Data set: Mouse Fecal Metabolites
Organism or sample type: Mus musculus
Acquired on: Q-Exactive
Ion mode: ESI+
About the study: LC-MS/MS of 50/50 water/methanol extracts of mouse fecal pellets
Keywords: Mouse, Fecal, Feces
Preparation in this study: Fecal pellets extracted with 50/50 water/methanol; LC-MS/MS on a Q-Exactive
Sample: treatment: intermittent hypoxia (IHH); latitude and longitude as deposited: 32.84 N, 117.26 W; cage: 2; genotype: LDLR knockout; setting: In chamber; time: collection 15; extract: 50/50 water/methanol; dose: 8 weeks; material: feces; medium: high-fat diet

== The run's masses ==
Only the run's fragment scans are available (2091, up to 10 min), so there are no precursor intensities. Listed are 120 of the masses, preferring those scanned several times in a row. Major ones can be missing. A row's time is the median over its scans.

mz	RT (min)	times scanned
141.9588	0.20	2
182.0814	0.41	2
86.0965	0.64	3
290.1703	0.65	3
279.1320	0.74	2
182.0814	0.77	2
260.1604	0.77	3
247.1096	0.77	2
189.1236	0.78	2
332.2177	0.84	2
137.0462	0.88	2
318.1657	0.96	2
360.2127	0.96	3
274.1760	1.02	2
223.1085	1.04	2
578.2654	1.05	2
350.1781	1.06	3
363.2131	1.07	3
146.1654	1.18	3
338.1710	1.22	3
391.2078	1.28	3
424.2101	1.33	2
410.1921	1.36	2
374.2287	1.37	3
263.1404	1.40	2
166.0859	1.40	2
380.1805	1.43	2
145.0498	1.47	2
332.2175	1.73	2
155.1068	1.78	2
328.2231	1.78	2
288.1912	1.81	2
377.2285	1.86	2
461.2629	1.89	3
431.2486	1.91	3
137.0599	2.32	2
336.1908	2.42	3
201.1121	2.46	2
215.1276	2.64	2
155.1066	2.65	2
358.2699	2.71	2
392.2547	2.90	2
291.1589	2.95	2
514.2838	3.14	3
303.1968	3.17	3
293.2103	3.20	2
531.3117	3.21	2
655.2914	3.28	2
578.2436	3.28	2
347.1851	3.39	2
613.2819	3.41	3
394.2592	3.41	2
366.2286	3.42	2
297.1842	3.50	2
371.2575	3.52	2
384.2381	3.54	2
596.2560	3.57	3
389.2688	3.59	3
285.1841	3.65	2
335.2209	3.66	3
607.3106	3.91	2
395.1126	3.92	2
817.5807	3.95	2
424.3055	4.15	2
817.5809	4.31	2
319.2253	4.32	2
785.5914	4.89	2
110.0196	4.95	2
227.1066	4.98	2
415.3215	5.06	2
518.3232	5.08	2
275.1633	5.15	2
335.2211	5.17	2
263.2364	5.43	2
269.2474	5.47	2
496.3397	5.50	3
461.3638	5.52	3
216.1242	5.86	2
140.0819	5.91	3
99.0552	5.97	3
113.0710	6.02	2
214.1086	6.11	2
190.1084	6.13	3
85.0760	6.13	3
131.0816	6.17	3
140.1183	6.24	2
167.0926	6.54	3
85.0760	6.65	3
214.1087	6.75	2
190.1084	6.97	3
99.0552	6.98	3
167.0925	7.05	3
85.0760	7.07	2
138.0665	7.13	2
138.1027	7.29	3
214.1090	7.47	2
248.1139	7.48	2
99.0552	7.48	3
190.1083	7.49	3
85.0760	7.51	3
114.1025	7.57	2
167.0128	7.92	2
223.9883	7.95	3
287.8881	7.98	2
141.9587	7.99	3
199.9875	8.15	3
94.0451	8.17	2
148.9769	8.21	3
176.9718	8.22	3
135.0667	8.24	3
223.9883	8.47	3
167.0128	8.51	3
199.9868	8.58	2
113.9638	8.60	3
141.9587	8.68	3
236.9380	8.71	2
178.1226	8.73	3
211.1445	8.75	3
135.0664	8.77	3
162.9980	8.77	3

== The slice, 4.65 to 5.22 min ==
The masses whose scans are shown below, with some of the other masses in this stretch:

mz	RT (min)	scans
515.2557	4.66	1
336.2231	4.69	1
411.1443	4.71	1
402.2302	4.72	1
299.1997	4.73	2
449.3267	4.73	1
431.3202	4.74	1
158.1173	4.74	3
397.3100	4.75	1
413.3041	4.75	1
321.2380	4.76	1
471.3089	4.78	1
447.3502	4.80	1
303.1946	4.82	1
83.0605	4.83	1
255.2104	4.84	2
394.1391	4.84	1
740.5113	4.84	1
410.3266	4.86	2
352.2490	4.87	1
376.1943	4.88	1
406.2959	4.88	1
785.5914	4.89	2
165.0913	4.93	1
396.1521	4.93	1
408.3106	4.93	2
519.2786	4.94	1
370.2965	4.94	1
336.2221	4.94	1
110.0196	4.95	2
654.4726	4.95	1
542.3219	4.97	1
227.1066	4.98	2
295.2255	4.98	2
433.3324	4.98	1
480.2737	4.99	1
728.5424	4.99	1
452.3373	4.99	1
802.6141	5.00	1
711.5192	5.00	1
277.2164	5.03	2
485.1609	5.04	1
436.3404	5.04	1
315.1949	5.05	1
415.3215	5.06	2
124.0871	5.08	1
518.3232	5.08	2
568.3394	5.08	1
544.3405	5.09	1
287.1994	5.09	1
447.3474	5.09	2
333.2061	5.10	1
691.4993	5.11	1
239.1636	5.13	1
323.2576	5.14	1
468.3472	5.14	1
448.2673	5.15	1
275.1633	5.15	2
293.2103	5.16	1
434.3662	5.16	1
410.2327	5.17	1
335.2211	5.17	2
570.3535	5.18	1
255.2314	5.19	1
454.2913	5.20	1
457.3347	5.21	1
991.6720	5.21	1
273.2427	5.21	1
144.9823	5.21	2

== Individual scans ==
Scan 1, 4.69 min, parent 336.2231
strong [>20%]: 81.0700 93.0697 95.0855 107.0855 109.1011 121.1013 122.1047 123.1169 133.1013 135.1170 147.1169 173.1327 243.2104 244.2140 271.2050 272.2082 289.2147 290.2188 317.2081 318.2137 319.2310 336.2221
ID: Precursor loses H2O to 318.2137, CH2O2 to 290.2188, CH2O2 + H2O to 272.2082. C20H31O4+; most likely C20H30O4 as [M+H]+. No structure assigned. The selected precursor is its M+1 isotope peak.

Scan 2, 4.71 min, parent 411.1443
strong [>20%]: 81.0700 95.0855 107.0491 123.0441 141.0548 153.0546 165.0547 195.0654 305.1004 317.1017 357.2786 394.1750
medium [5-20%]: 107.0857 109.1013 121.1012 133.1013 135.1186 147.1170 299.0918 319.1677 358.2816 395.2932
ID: Peaks explained: 153.0546 C8H9O3+, 141.0548 C7H9O3+, 123.0441 C7H7O2+. C23H23O7+; most likely C23H22O7 as [M+H]+. No structure assigned.

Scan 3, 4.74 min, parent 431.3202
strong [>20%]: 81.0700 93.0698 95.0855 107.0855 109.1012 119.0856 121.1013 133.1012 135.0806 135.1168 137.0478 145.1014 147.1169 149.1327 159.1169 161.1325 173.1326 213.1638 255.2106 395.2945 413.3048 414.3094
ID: Low-mass fragments fit 119.0856 C9H11+, 109.1012 C8H13+, 107.0855 C8H11+, 95.0855 C7H11+, 81.0700 C6H9+.

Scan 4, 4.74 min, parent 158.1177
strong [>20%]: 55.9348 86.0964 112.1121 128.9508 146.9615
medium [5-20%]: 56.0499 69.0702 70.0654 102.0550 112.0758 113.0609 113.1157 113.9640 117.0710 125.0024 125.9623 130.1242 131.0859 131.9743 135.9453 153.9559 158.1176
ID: Precursor loses CH2O2 to 112.1121, C2H6O to 112.0758, C4H8 to 102.0550. Assigned product ions: 112.1121 C7H14N+, 86.0964 C5H12N+. C8H16NO2+; most likely C8H15NO2 as [M+H]+. No structure assigned.

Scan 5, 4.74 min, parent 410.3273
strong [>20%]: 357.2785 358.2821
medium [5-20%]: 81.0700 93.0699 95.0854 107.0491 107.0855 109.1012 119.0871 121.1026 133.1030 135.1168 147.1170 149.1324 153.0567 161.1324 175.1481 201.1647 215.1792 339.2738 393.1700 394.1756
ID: Fragments: 357.2785 C24H37O2+, 81.0700 C6H9+. [M+NH4]+ of C24H40O4; a weak lead is ChenoDeoxyCholic acid, CC(CCC(=O)O)C1CCC2C3C(O)CC4CC(O)CCC4(C)C3CCC12C or something close to it. Class: Steroids and steroid derivatives.

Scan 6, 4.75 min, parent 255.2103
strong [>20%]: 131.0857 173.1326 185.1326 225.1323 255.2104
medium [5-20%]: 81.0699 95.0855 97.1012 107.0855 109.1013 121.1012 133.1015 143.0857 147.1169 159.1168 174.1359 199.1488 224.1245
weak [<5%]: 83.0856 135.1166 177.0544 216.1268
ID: Peaks explained: 185.1326 C14H17+, 173.1326 C13H17+. Best ion formula, uncertain: C19H27+.

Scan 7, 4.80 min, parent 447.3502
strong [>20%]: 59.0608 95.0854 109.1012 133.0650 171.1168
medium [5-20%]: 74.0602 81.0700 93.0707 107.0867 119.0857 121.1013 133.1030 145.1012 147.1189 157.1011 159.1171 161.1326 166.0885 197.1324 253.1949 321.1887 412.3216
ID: Best ion formula, uncertain: C28H47O4+. A better scan would help confirm this.

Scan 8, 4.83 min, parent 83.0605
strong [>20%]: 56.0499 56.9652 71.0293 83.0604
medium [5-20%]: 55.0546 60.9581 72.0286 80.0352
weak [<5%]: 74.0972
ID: Precursor loses HCN to 56.0499. [M+H]+ of C4H6N2; best candidate, uncertain: Fomepizole, Cc1cn[nH]c1.
Ranked candidates for C4H6N2 [M+H]+:
Fomepizole, Cc1cn[nH]c1 0.67
4-methylimidazole, Cc1cnc[nH]1 0.07
other 0.26

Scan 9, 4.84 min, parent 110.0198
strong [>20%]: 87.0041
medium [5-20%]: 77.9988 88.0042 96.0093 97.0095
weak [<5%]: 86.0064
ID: Reads as inorganic or metal-containing ion. A better scan would help confirm this.

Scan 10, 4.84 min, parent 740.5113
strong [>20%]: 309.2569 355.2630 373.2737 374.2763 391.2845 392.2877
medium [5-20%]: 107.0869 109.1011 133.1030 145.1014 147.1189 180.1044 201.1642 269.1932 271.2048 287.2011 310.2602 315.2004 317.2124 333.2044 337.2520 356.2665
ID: Low-mass fragments fit 145.1014 C11H13+, 109.1011 C8H13+.

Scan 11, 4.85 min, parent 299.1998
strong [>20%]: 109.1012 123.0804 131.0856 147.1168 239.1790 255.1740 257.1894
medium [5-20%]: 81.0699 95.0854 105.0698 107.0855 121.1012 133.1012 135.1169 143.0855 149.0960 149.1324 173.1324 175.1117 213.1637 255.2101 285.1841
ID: Precursor loses C2H2O to 257.1894, C2H4O2 to 239.1790. Fragment formulas: 257.1894 C18H25O+, 131.0856 C10H11+. Best ion formula, uncertain: C20H27O2+.

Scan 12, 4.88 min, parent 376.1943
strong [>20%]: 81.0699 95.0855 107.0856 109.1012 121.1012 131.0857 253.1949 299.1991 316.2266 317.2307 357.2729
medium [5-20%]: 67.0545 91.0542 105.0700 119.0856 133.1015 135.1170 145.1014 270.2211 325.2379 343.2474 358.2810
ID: Low-mass fragments fit 131.0857 C10H11+, 121.1012 C9H13+, 109.1012 C8H13+, 95.0855 C7H11+, 81.0699 C6H9+.

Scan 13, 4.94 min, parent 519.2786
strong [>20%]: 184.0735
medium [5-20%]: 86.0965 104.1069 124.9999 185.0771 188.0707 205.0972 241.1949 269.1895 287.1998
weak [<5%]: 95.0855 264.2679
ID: Low-mass fragments fit 104.1069 C5H14NO+, 86.0965 C5H12N+.

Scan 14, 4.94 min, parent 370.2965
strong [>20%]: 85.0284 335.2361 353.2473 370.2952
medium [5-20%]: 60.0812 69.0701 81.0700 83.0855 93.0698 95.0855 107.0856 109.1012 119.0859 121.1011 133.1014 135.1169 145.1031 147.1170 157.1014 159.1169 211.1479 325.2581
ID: Peaks explained: 95.0855 C7H11+, 85.0284 C4H5O2+. Best ion formula, uncertain: C21H40NO4+.

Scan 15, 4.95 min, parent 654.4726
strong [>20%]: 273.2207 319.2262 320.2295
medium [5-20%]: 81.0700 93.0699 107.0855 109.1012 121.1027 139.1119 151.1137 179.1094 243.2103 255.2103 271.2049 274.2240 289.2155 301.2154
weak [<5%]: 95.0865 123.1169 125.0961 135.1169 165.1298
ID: Assigned ions: 319.2262 C20H31O3+, 273.2207 C19H29O+, 139.1119 C9H15O+. Best ion formula, uncertain: C40H64NO6+.

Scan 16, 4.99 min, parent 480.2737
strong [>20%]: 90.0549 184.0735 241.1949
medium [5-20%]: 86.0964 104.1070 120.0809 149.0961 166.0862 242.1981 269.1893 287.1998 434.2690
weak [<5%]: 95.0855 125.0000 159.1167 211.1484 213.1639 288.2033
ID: Peaks explained: 287.1998 C19H27O2+, 241.1949 C18H25+, 184.0735 C5H15NO4P+, 90.0549 C3H8NO2+. C22H43NO8P+; most likely C22H42NO8P as [M+H]+. No structure assigned.

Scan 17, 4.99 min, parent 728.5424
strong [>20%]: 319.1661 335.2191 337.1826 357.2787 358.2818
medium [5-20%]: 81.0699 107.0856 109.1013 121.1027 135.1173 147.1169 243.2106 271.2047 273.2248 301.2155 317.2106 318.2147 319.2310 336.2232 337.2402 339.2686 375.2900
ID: Low-mass fragments fit 147.1169 C11H15+, 135.1173 C10H15+, 109.1013 C8H13+, 107.0856 C8H11+, 81.0699 C6H9+.

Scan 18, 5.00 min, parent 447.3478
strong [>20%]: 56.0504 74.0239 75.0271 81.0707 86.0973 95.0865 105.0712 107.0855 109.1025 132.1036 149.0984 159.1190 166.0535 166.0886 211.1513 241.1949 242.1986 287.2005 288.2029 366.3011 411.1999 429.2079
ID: Low-mass fragments fit 109.1025 C8H13+, 95.0865 C7H11+, 86.0973 C5H12N+, 81.0707 C6H9+, 74.0239 C2H4NO2+. Often a marker: 86.0973 (leucine or isoleucine immonium); isomers are possible.

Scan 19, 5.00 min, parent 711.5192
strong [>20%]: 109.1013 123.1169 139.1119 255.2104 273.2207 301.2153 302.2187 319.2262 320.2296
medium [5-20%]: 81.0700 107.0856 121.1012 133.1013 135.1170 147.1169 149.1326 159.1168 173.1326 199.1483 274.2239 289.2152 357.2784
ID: Low-mass fragments fit 133.1013 C10H13+, 123.1169 C9H15+, 121.1012 C9H13+, 109.1013 C8H13+, 81.0700 C6H9+.

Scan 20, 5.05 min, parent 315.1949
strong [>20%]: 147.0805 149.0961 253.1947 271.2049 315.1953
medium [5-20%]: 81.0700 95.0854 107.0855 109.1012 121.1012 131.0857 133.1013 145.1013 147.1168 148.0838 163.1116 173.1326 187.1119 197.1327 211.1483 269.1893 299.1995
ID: Assigned ions: 271.2049 C19H27O+, 253.1947 C19H25+, 149.0961 C10H13O+, 147.0805 C10H11O+. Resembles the [M+H]+ spectrum of 9-hydroxy-1,4a-dimethyl-7-propan-2-yl-2,3,4,9,10,10a-hexahydrophenanthrene-1-carboxylic acid (CC(C)c1ccc2c(c1)C(O)CC1C(C)(C(=O)O)CCCC21C, m/z 317.2111); the precursor differs by -H2. (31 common, 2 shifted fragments) So [M+H]+ of C20H26O3. The scaffold is a hypothesis.

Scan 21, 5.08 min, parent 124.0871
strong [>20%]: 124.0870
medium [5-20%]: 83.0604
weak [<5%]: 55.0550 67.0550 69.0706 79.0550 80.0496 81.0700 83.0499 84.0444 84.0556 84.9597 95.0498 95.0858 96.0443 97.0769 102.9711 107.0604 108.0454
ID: Precursor loses NH3 to 107.0604, HCN to 97.0769. Best ion formula, uncertain: C6H10N3+. A better scan would help confirm this.

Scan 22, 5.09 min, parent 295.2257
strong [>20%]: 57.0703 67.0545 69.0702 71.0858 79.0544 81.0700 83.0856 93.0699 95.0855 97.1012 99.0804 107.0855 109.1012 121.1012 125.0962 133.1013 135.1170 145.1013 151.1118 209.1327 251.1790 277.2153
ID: Ion formula C18H31O3+; adduct and structure open.

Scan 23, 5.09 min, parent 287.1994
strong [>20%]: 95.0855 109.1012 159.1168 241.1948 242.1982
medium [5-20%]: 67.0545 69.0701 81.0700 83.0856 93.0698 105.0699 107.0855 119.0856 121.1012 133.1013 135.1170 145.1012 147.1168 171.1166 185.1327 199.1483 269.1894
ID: Fragments: 241.1948 C18H25+, 95.0855 C7H11+. Ion formula C19H27O2+; adduct and structure open.

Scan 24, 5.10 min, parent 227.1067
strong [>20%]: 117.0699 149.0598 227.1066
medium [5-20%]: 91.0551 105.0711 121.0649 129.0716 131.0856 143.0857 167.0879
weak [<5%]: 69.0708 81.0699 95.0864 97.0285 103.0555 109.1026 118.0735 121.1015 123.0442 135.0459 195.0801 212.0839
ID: Fragments: 149.0598 C9H9O2+, 117.0699 C9H9+. Ion formula C15H15O2+; adduct and structure open.

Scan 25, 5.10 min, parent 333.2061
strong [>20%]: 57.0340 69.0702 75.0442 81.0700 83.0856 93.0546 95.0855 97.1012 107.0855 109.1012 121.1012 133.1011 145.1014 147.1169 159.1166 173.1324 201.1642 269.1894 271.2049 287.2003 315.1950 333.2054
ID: Fragment formulas: 315.1950 C20H27O3+, 287.2003 C19H27O2+, 269.1894 C19H25O+, 109.1012 C8H13+. Ion formula C20H29O4+; adduct and structure open.

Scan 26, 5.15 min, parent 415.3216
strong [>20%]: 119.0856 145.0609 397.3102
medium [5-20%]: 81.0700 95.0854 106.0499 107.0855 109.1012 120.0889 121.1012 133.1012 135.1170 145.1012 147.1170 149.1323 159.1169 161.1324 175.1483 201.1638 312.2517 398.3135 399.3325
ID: Peaks explained: 397.3102 C27H41O2+, 119.0856 C9H11+, 95.0854 C7H11+. Ion formula C27H43O3+; adduct and structure open.

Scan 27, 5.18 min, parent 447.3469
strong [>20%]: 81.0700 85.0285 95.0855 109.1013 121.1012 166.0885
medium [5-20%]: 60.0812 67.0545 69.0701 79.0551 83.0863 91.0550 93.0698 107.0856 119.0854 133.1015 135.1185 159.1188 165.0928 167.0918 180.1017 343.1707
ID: Ion formula C28H47O4+; adduct and structure open. A better scan would help confirm this.

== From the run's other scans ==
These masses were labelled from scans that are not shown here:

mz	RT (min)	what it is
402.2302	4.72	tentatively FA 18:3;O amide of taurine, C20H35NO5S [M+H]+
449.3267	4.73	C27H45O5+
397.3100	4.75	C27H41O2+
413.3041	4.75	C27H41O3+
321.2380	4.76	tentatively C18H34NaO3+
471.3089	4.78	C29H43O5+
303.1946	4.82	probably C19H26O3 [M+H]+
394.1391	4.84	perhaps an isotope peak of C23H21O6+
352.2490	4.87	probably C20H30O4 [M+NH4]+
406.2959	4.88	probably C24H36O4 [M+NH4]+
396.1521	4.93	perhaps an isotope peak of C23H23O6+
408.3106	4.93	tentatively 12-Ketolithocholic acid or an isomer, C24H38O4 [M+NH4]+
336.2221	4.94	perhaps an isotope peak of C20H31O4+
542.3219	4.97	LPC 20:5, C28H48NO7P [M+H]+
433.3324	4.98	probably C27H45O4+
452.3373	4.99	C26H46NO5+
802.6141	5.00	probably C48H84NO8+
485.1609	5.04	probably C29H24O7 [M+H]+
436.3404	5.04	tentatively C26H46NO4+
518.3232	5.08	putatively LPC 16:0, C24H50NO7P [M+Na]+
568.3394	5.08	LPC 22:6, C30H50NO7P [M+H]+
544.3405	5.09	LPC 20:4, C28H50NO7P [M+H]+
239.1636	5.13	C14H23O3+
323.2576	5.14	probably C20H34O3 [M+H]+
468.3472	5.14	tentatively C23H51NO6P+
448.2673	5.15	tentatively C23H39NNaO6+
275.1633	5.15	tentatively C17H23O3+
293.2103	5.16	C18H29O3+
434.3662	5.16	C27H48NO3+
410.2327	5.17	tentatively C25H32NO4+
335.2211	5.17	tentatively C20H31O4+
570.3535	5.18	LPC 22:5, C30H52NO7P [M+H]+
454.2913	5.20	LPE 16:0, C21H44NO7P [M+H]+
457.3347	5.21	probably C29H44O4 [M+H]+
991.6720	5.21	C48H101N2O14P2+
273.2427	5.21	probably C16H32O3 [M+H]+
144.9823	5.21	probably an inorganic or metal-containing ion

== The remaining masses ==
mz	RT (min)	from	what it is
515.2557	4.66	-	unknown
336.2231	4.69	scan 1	perhaps an isotope peak of C20H31O4+
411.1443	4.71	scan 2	probably C23H22O7 [M+H]+
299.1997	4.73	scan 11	tentatively C20H27O2+
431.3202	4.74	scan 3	unknown
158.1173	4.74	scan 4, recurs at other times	probably C8H15NO2 [M+H]+ (perhaps background, or a peak's tail)
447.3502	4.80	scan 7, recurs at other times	tentatively C28H47O4+ (perhaps background, or a peak's tail)
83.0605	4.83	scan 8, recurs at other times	tentatively Fomepizole, C4H6N2 [M+H]+ (perhaps background, or a peak's tail)
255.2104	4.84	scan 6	tentatively C19H27+
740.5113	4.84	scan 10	unknown
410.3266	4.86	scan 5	tentatively ChenoDeoxyCholic acid or an isomer, C24H40O4 [M+NH4]+
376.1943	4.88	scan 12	unknown
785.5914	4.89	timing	probably [2M+H]+ of the molecule that gives 410.3266 (tentatively ChenoDeoxyCholic acid or an isomer)
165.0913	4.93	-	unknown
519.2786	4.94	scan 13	unknown
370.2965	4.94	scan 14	tentatively C21H40NO4+
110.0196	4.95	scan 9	probably an inorganic or metal-containing ion
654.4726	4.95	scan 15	tentatively C40H64NO6+
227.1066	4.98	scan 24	C15H15O2+
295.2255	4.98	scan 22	C18H31O3+
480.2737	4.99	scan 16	probably C22H42NO8P [M+H]+
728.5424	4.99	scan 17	unknown
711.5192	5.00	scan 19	unknown
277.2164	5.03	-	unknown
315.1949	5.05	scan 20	probably C20H26O3 [M+H]+
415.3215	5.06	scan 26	C27H43O3+
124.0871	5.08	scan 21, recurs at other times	tentatively C6H10N3+ (perhaps background, or a peak's tail)
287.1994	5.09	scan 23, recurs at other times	C19H27O2+ (perhaps background, or a peak's tail)
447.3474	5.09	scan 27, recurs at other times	probably C28H47O4+ (perhaps background, or a peak's tail)
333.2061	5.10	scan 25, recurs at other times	C20H29O4+ (perhaps background, or a peak's tail)
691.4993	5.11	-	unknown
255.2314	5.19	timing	probably [M+H-H2O]+ of the molecule that gives 273.2427 (C16H32O3)

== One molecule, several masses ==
- At 4.86 min, 2 masses probably come from one molecule, tentatively ChenoDeoxyCholic acid or an isomer (C24H40O4): 410.3266 [M+NH4]+ and 785.5914 [2M+H]+.
- At 5.21 min, 2 masses probably come from one molecule, C16H32O3: 273.2427 [M+H]+ and 255.2314 [M+H-H2O]+.